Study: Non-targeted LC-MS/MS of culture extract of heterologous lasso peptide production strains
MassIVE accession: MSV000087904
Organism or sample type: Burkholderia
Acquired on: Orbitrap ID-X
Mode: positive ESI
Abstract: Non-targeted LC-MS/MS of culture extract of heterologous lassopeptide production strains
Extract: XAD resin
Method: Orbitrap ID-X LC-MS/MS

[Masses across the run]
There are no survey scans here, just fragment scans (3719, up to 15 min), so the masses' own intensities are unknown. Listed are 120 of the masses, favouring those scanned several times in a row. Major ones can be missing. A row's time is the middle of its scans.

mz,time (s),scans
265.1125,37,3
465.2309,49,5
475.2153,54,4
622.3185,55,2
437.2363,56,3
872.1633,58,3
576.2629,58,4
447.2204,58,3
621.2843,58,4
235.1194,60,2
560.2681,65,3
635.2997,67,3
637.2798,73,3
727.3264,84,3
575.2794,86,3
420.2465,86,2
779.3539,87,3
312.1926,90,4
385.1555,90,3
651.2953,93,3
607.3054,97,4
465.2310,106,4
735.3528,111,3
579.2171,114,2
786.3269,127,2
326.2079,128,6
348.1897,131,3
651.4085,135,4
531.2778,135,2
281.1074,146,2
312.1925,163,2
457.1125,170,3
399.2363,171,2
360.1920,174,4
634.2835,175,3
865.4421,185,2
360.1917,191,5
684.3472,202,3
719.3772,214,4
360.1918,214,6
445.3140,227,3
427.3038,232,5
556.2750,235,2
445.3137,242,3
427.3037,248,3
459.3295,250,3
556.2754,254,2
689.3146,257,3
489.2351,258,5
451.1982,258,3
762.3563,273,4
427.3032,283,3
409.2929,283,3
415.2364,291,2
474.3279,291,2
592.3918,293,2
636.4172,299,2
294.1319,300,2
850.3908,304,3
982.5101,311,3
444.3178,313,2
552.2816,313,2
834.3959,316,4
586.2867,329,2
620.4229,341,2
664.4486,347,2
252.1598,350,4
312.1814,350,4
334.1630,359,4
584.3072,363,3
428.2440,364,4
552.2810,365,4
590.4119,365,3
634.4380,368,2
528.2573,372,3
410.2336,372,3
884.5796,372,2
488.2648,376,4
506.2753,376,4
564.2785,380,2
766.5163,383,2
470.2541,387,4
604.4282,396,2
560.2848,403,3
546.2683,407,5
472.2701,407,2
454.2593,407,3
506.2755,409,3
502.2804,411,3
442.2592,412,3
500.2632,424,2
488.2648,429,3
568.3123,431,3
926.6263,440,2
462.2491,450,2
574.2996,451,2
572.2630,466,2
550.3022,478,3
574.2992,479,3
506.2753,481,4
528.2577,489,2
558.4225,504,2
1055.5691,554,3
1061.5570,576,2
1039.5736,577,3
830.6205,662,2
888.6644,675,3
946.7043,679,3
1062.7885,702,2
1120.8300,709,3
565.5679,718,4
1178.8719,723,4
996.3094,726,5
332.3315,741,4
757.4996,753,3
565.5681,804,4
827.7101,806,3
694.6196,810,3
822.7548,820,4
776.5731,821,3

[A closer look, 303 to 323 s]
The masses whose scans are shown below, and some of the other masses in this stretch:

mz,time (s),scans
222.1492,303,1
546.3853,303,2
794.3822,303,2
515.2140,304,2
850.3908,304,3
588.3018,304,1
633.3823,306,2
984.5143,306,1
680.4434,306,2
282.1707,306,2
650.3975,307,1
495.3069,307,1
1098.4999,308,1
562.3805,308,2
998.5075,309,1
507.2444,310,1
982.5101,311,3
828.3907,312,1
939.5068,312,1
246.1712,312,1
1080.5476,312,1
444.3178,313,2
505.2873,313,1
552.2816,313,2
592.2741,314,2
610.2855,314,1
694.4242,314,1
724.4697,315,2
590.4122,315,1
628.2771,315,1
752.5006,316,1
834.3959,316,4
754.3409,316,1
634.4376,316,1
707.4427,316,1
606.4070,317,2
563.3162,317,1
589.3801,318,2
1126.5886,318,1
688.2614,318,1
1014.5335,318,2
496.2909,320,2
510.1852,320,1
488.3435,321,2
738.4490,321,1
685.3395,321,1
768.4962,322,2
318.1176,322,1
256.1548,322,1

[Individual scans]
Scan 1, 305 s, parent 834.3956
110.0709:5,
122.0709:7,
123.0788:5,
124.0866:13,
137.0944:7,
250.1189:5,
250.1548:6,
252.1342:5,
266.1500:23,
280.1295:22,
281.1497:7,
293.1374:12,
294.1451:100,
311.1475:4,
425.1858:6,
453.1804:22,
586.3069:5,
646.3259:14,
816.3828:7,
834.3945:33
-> Low-mass fragments fit 124.0866 C6H10N3+, 122.0709 C6H8N3+, 110.0709 C5H8N3+.

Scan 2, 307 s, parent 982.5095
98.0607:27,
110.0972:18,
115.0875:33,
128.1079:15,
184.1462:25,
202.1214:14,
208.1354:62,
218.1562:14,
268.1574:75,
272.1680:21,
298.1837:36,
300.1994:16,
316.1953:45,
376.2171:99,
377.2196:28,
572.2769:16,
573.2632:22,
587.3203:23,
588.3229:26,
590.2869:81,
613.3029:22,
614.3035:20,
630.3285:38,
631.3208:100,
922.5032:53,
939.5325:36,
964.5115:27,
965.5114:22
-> Low-mass fragments fit 98.0607 C5H8NO+.

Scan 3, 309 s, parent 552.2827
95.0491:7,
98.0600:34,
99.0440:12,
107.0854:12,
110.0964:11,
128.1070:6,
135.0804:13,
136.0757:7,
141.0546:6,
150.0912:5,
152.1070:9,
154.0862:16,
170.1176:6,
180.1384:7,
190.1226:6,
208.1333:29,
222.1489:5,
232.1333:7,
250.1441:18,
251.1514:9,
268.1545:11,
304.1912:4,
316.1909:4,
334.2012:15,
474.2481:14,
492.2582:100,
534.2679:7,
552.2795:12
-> Ion C28H42NO10+, likely [M+H]+ of C28H41NO10; structure open.
Peaks: 552.2795 C28H42NO10+ (precursor); 534.2679 C28H40NO9+ loss of H2O; 492.2582 C26H38NO8+ loss of C2H4O2; 474.2481 C26H36NO7+ loss of C2H6O3; 334.2012 C19H28NO4+; 316.1909 C19H26NO3+; 304.1912 C18H26NO3+; 268.1545 C14H22NO4+; 250.1441 C14H20NO3+; 232.1333 C14H18NO2+; 222.1489 C13H20NO2+; 208.1333 C12H18NO2+; 190.1226 C12H16NO+; 180.1384 C11H18NO+; 170.1176 C9H16NO2+; 154.0862 C8H12NO2+; 152.1070 C9H14NO+; 150.0912 C9H12NO+; 141.0546 C7H9O3+; 136.0757 C8H10NO+; 135.0804 C9H11O+; 128.1070 C7H14NO+; 110.0964 C7H12N+; 107.0854 C8H11+; 99.0440 C5H7O2+; 98.0600 C5H8NO+; 95.0491 C6H7O+

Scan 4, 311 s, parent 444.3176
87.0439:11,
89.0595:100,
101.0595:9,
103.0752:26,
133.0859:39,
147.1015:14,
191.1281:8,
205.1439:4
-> Ion C20H46NO9+, likely [M+NH4]+ of C20H42O9; structure open.
Peaks: 205.1439 C10H21O4+; 191.1281 C9H19O4+; 147.1015 C7H15O3+; 103.0752 C5H11O2+; 101.0595 C5H9O2+; 89.0595 C4H9O2+; 87.0439 C4H7O2+

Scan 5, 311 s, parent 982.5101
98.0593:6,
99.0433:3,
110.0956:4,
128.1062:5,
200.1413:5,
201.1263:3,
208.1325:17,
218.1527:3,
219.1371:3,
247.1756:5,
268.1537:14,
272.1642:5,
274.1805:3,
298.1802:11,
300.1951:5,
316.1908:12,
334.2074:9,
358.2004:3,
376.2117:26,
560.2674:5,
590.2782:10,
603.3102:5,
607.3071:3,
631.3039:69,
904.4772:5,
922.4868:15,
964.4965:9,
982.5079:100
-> Precursor loses H2O to 964.4965, C2H4O2 to 922.4868.

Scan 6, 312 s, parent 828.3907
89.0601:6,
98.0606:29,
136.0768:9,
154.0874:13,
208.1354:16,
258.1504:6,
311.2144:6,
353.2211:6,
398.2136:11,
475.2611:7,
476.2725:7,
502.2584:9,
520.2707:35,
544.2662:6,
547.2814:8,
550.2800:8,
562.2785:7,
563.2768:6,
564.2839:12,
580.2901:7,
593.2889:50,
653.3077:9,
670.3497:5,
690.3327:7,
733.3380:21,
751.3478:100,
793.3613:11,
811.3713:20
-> Low-mass fragments fit 98.0606 C5H8NO+, 89.0601 C4H9O2+.

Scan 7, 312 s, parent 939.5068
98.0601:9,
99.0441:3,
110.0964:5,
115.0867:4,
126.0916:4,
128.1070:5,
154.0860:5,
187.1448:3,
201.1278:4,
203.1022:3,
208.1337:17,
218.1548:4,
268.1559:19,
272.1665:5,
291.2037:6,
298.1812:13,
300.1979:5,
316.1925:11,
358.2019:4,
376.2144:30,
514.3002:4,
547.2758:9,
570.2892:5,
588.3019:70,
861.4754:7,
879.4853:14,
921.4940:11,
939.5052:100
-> Precursor loses H2O to 921.4940, C2H4O2 to 879.4853. Low-mass fragments fit 128.1070 C7H14NO+, 126.0916 C7H12NO+, 115.0867 C5H11N2O+, 110.0964 C7H12N+, 98.0601 C5H8NO+.

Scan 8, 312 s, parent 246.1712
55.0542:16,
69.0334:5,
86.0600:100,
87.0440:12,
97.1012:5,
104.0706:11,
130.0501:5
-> Level 3: related to the [M+H]+ ion of 3-hydroxynonanoyl GABA, CCCCCCC(O)CC(=O)NCCCC(=O)O, with -CH2 (-14.0157 Da). (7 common, 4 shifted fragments) So [M+H]+ of C12H23NO4. Most simply one CH2 fewer (demethylated form or lower homolog), position undetermined. The scaffold is a hypothesis.
Peaks: 130.0501 C5H8NO3+; 104.0706 C4H10NO2+; 97.1012 C7H13+; 87.0440 C4H7O2+; 86.0600 C4H8NO+; 69.0334 C4H5O+; 55.0542 C4H7+

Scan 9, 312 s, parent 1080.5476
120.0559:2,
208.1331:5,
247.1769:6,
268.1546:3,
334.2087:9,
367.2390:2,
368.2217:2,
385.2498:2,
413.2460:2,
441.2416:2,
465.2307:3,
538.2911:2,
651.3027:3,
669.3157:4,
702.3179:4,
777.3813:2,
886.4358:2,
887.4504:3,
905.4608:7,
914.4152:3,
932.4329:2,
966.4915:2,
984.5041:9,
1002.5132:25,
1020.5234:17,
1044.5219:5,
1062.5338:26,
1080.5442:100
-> Precursor loses H2O to 1062.5338, 2 H2O to 1044.5219, C2H4O2 to 1020.5234. Low-mass fragments fit 120.0559 C6H6N3+.

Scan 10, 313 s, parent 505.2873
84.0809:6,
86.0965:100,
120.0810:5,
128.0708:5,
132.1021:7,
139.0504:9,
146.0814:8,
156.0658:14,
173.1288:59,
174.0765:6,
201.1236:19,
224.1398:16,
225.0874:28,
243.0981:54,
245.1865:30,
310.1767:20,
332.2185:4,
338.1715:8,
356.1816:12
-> Low-mass fragments fit 173.1288 C8H17N2O2+, 156.0658 C7H10NO3+, 146.0814 C6H12NO3+, 139.0504 C6H7N2O2+, 132.1021 C6H14NO2+, 128.0708 C6H10NO2+, 120.0810 C8H10N+, 86.0965 C5H12N+, 84.0809 C5H10N+. Often a marker: 86.0965 (leucine or isoleucine immonium); isomers are possible. Tentative formulas, best first: C22H41N4O9+, score 0.22.

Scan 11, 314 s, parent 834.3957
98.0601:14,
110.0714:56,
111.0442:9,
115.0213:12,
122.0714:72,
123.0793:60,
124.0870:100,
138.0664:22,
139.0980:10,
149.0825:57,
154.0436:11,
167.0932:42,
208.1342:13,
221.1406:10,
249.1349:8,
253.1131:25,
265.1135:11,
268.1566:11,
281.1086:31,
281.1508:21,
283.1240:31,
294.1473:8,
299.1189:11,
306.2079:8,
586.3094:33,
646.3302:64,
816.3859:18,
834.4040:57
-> Precursor loses H2O to 816.3859. Low-mass fragments fit 149.0825 C7H9N4+, 139.0980 C6H11N4+, 138.0664 C6H8N3O+, 124.0870 C6H10N3+, 122.0714 C6H8N3+, 111.0442 C6H7O2+, 110.0714 C5H8N3+, 98.0601 C5H8NO+. Often a marker: 110.0714 (histidine immonium); isomers are possible.

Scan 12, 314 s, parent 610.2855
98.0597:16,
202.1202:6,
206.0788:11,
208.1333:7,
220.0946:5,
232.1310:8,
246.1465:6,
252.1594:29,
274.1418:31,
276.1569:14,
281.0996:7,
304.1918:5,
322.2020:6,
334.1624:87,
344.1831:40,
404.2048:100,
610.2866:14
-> Tentative composition C28H45NNaO12+. Another ion of the same compound would help confirm this.
Peaks: 610.2866 C28H45NNaO12+ (precursor); 404.2048 C20H31NNaO6+; 344.1831 C18H27NNaO4+; 334.1624 C16H25NNaO5+; 322.2020 C18H28NO4+; 304.1918 C18H26NO3+; 281.0996 C12H18NaO6+; 276.1569 C14H23NNaO3+; 274.1418 C14H21NNaO3+; 252.1594 C14H22NO3+; 246.1465 C13H21NNaO2+; 232.1310 C12H19NNaO2+; 220.0946 C10H15NNaO3+; 208.1333 C12H18NO2+; 206.0788 C9H13NNaO3+; 202.1202 C11H17NNaO+; 98.0597 C5H8NO+

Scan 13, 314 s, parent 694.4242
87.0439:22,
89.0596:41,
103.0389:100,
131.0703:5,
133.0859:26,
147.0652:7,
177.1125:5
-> Ion C30H64NO16+, likely [M+NH4]+ of C30H60O16; structure open.
Possible structures for C30H60O16 [M+NH4]+ (probability): 11% CCOC(=O)COCCOCCOCCOCCOCCOCCOCCOCCOCCOCCOCCOCCOCCO (in silico); 4% COCCOCCOCCOCCOCCOCCOCCOCCOCCOCCOCCOCCOCCOCC(=O)OC; 85% other
Peaks: 177.1125 C8H17O4+; 147.0652 C6H11O4+; 131.0703 C6H11O3+; 103.0389 C4H7O3+; 89.0596 C4H9O2+; 87.0439 C4H7O2+

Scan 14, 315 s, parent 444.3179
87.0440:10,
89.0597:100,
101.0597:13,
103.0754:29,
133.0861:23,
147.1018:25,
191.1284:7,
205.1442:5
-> Ion C20H46NO9+, likely [M+NH4]+ of C20H42O9; structure open.
Peaks: 205.1442 C10H21O4+; 191.1284 C9H19O4+; 147.1018 C7H15O3+; 103.0754 C5H11O2+; 101.0597 C5H9O2+; 89.0597 C4H9O2+; 87.0440 C4H7O2+

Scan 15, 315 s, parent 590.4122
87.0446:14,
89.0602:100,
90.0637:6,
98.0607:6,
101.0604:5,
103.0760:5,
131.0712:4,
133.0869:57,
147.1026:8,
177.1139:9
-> Ion C27H60NO12+, likely [M+NH4]+ of C27H56O12; structure open. Likely class: Organooxygen compounds. This scan alone may not settle the call.
Peaks: 147.1026 C7H15O3+; 131.0712 C6H11O3+; 103.0760 C5H11O2+; 101.0604 C5H9O2+; 89.0602 C4H9O2+; 87.0446 C4H7O2+

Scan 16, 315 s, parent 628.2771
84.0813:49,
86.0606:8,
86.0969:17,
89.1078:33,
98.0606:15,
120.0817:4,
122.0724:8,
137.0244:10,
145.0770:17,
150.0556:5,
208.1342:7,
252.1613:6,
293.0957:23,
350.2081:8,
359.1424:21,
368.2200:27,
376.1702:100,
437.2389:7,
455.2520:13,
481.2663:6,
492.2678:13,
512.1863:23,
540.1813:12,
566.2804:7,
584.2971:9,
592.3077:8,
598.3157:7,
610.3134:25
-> Low-mass fragments fit 98.0606 C5H8NO+, 89.1078 C4H13N2+, 86.0969 C5H12N+, 86.0606 C4H8NO+, 84.0813 C5H10N+. Often a marker: 86.0969 (leucine or isoleucine immonium), 84.0813 (lysine or pipecolate immonium); isomers are possible.

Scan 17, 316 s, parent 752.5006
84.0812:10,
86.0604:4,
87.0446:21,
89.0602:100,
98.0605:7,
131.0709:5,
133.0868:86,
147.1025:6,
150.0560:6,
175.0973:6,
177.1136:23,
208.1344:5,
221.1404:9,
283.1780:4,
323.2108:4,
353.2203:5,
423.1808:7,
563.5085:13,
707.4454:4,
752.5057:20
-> Ion C34H74NO16+, likely [M+NH4]+ of C34H70O16; structure open.
Peaks: 752.5057 C34H74NO16+ (precursor); 707.4454 C32H67O16+ loss of C2H7N; 175.0973 C8H15O4+; 150.0560 C8H8NO2+; 147.1025 C7H15O3+; 131.0709 C6H11O3+; 89.0602 C4H9O2+; 87.0446 C4H7O2+

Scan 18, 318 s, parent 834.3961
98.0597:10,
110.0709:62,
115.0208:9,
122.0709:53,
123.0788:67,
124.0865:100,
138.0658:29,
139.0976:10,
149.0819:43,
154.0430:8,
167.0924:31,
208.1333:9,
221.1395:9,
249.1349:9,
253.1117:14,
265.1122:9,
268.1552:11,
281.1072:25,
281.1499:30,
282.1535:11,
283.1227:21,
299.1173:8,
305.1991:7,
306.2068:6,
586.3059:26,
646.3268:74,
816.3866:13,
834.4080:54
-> Precursor loses H2O to 816.3866. Low-mass fragments fit 139.0976 C6H11N4+, 138.0658 C6H8N3O+, 124.0865 C6H10N3+, 122.0709 C6H8N3+, 110.0709 C5H8N3+. Often a marker: 110.0709 (histidine immonium); isomers are possible.

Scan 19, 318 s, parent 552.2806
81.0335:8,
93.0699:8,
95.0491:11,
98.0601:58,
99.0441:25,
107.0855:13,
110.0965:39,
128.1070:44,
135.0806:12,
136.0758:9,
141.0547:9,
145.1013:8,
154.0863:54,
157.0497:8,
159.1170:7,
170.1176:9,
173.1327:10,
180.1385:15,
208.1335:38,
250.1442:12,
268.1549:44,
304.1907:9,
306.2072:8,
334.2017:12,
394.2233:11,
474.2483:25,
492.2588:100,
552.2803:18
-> Composition C28H42NO10+; not identified further.
Peaks: 552.2803 C28H42NO10+ (precursor); 492.2588 C26H38NO8+ loss of C2H4O2; 474.2483 C26H36NO7+ loss of C2H6O3; 394.2233 C21H32NO6+; 334.2017 C19H28NO4+; 306.2072 C18H28NO3+; 304.1907 C18H26NO3+; 268.1549 C14H22NO4+; 250.1442 C14H20NO3+; 208.1335 C12H18NO2+; 180.1385 C11H18NO+; 173.1327 C13H17+; 170.1176 C9H16NO2+; 159.1170 C12H15+; 157.0497 C7H9O4+; 154.0863 C8H12NO2+; 145.1013 C11H13+; 141.0547 C7H9O3+; 136.0758 C8H10NO+; 135.0806 C9H11O+; 128.1070 C7H14NO+; 110.0965 C7H12N+; 107.0855 C8H11+; 99.0441 C5H7O2+; 98.0601 C5H8NO+; 95.0491 C6H7O+; 93.0699 C7H9+; 81.0335 C5H5O+

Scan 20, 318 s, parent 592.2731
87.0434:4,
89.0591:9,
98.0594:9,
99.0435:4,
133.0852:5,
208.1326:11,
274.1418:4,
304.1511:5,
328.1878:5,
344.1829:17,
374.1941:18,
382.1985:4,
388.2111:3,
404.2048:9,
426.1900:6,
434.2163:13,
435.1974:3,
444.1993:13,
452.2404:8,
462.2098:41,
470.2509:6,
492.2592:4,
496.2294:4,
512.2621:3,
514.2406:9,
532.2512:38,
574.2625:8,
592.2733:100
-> Ion C28H43NNaO11+, likely [M+Na]+ of C28H43NO11; structure open.
Peaks: 592.2733 C28H43NNaO11+ (precursor); 574.2625 C28H41NNaO10+ loss of H2O; 532.2512 C26H39NNaO9+ loss of C2H4O2; 514.2406 C26H37NNaO8+ loss of C2H6O3; 512.2621 C27H39NNaO7+ loss of CH4O4; 470.2509 C25H37NNaO6+; 462.2098 C22H33NNaO8+; 452.2404 C25H35NNaO5+; 444.1993 C22H31NNaO7+; 435.1974 C21H32NaO8+; 426.1900 C22H29NNaO6+; 404.2048 C20H31NNaO6+; 382.1985 C21H29NNaO4+; 374.1941 C19H29NNaO5+; 344.1829 C18H27NNaO4+; 328.1878 C18H27NNaO3+; 304.1511 C15H23NNaO4+; 274.1418 C14H21NNaO3+; 208.1326 C12H18NO2+; 99.0435 C5H7O2+; 98.0594 C5H8NO+; 89.0591 C4H9O2+; 87.0434 C4H7O2+

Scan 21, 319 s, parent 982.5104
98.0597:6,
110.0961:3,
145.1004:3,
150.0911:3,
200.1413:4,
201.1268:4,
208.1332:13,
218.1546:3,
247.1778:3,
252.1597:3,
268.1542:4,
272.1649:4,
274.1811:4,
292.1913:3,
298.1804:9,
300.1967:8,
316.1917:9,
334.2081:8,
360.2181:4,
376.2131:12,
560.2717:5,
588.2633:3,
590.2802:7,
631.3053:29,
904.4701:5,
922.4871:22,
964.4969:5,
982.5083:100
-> Precursor loses H2O to 964.4969, C2H4O2 to 922.4871. Low-mass fragments fit 110.0961 C7H12N+.

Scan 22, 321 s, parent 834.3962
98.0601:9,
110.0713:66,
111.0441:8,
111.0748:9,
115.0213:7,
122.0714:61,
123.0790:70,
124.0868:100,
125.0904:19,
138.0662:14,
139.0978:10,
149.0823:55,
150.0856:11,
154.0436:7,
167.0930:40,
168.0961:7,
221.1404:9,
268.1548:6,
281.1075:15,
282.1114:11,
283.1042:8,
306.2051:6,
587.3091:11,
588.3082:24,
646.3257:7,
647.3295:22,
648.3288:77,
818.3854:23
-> Low-mass fragments fit 167.0930 C7H11N4O+, 149.0823 C7H9N4+, 139.0978 C6H11N4+, 138.0662 C6H8N3O+, 124.0868 C6H10N3+, 122.0714 C6H8N3+, 111.0441 C6H7O2+, 110.0713 C5H8N3+, 98.0601 C5H8NO+. Often a marker: 110.0713 (histidine immonium); isomers are possible.

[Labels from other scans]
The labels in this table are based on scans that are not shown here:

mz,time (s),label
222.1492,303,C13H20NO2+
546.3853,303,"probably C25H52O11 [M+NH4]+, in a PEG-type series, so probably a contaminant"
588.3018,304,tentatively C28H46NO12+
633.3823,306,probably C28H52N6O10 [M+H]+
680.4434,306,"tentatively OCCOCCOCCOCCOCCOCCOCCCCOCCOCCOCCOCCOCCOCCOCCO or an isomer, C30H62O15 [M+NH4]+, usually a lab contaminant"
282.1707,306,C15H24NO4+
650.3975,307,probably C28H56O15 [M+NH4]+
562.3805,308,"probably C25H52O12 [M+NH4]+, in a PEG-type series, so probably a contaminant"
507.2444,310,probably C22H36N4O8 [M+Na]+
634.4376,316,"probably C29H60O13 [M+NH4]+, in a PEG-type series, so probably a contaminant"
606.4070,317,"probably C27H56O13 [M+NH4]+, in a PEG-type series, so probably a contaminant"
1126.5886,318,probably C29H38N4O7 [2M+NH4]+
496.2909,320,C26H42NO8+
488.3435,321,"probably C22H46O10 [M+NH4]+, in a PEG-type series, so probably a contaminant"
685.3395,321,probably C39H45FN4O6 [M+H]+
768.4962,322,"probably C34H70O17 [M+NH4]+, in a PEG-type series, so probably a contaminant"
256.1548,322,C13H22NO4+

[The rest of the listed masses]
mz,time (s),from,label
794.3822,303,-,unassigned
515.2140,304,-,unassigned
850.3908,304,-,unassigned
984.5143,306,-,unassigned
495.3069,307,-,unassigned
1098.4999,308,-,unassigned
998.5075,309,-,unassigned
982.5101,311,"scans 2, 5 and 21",unassigned
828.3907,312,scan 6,unassigned
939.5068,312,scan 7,unassigned
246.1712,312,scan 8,probably C12H23NO4 [M+H]+
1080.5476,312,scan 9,unassigned
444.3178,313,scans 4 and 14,"probably C20H42O9 [M+NH4]+, in a PEG-type series, so probably a contaminant"
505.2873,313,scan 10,unassigned
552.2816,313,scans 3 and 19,probably C28H41NO10 [M+H]+
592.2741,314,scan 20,probably C28H43NO11 [M+Na]+
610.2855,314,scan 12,tentatively C28H45NNaO12+
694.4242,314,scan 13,probably C30H60O16 [M+NH4]+
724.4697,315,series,"probably an ethoxylated polymer, one of a series 44.026 Da apart in neutral mass"
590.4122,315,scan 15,"probably C27H56O12 [M+NH4]+, in a PEG-type series, so probably a contaminant"
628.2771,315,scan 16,unassigned
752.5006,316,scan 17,probably C34H70O16 [M+NH4]+
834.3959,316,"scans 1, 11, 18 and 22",unassigned
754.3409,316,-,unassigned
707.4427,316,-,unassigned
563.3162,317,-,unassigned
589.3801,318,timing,"probably [M+H]+ of the molecule that gives 606.4070 (C27H56O13), in a PEG-type series, so probably a contaminant"
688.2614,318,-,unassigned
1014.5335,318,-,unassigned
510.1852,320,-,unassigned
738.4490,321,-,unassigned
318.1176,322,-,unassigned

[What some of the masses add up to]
- At 317 s, 2 masses probably come from one molecule, C27H56O13, in a PEG-type series, so probably a contaminant: 606.4070 [M+NH4]+ and 589.3801 [M+H]+.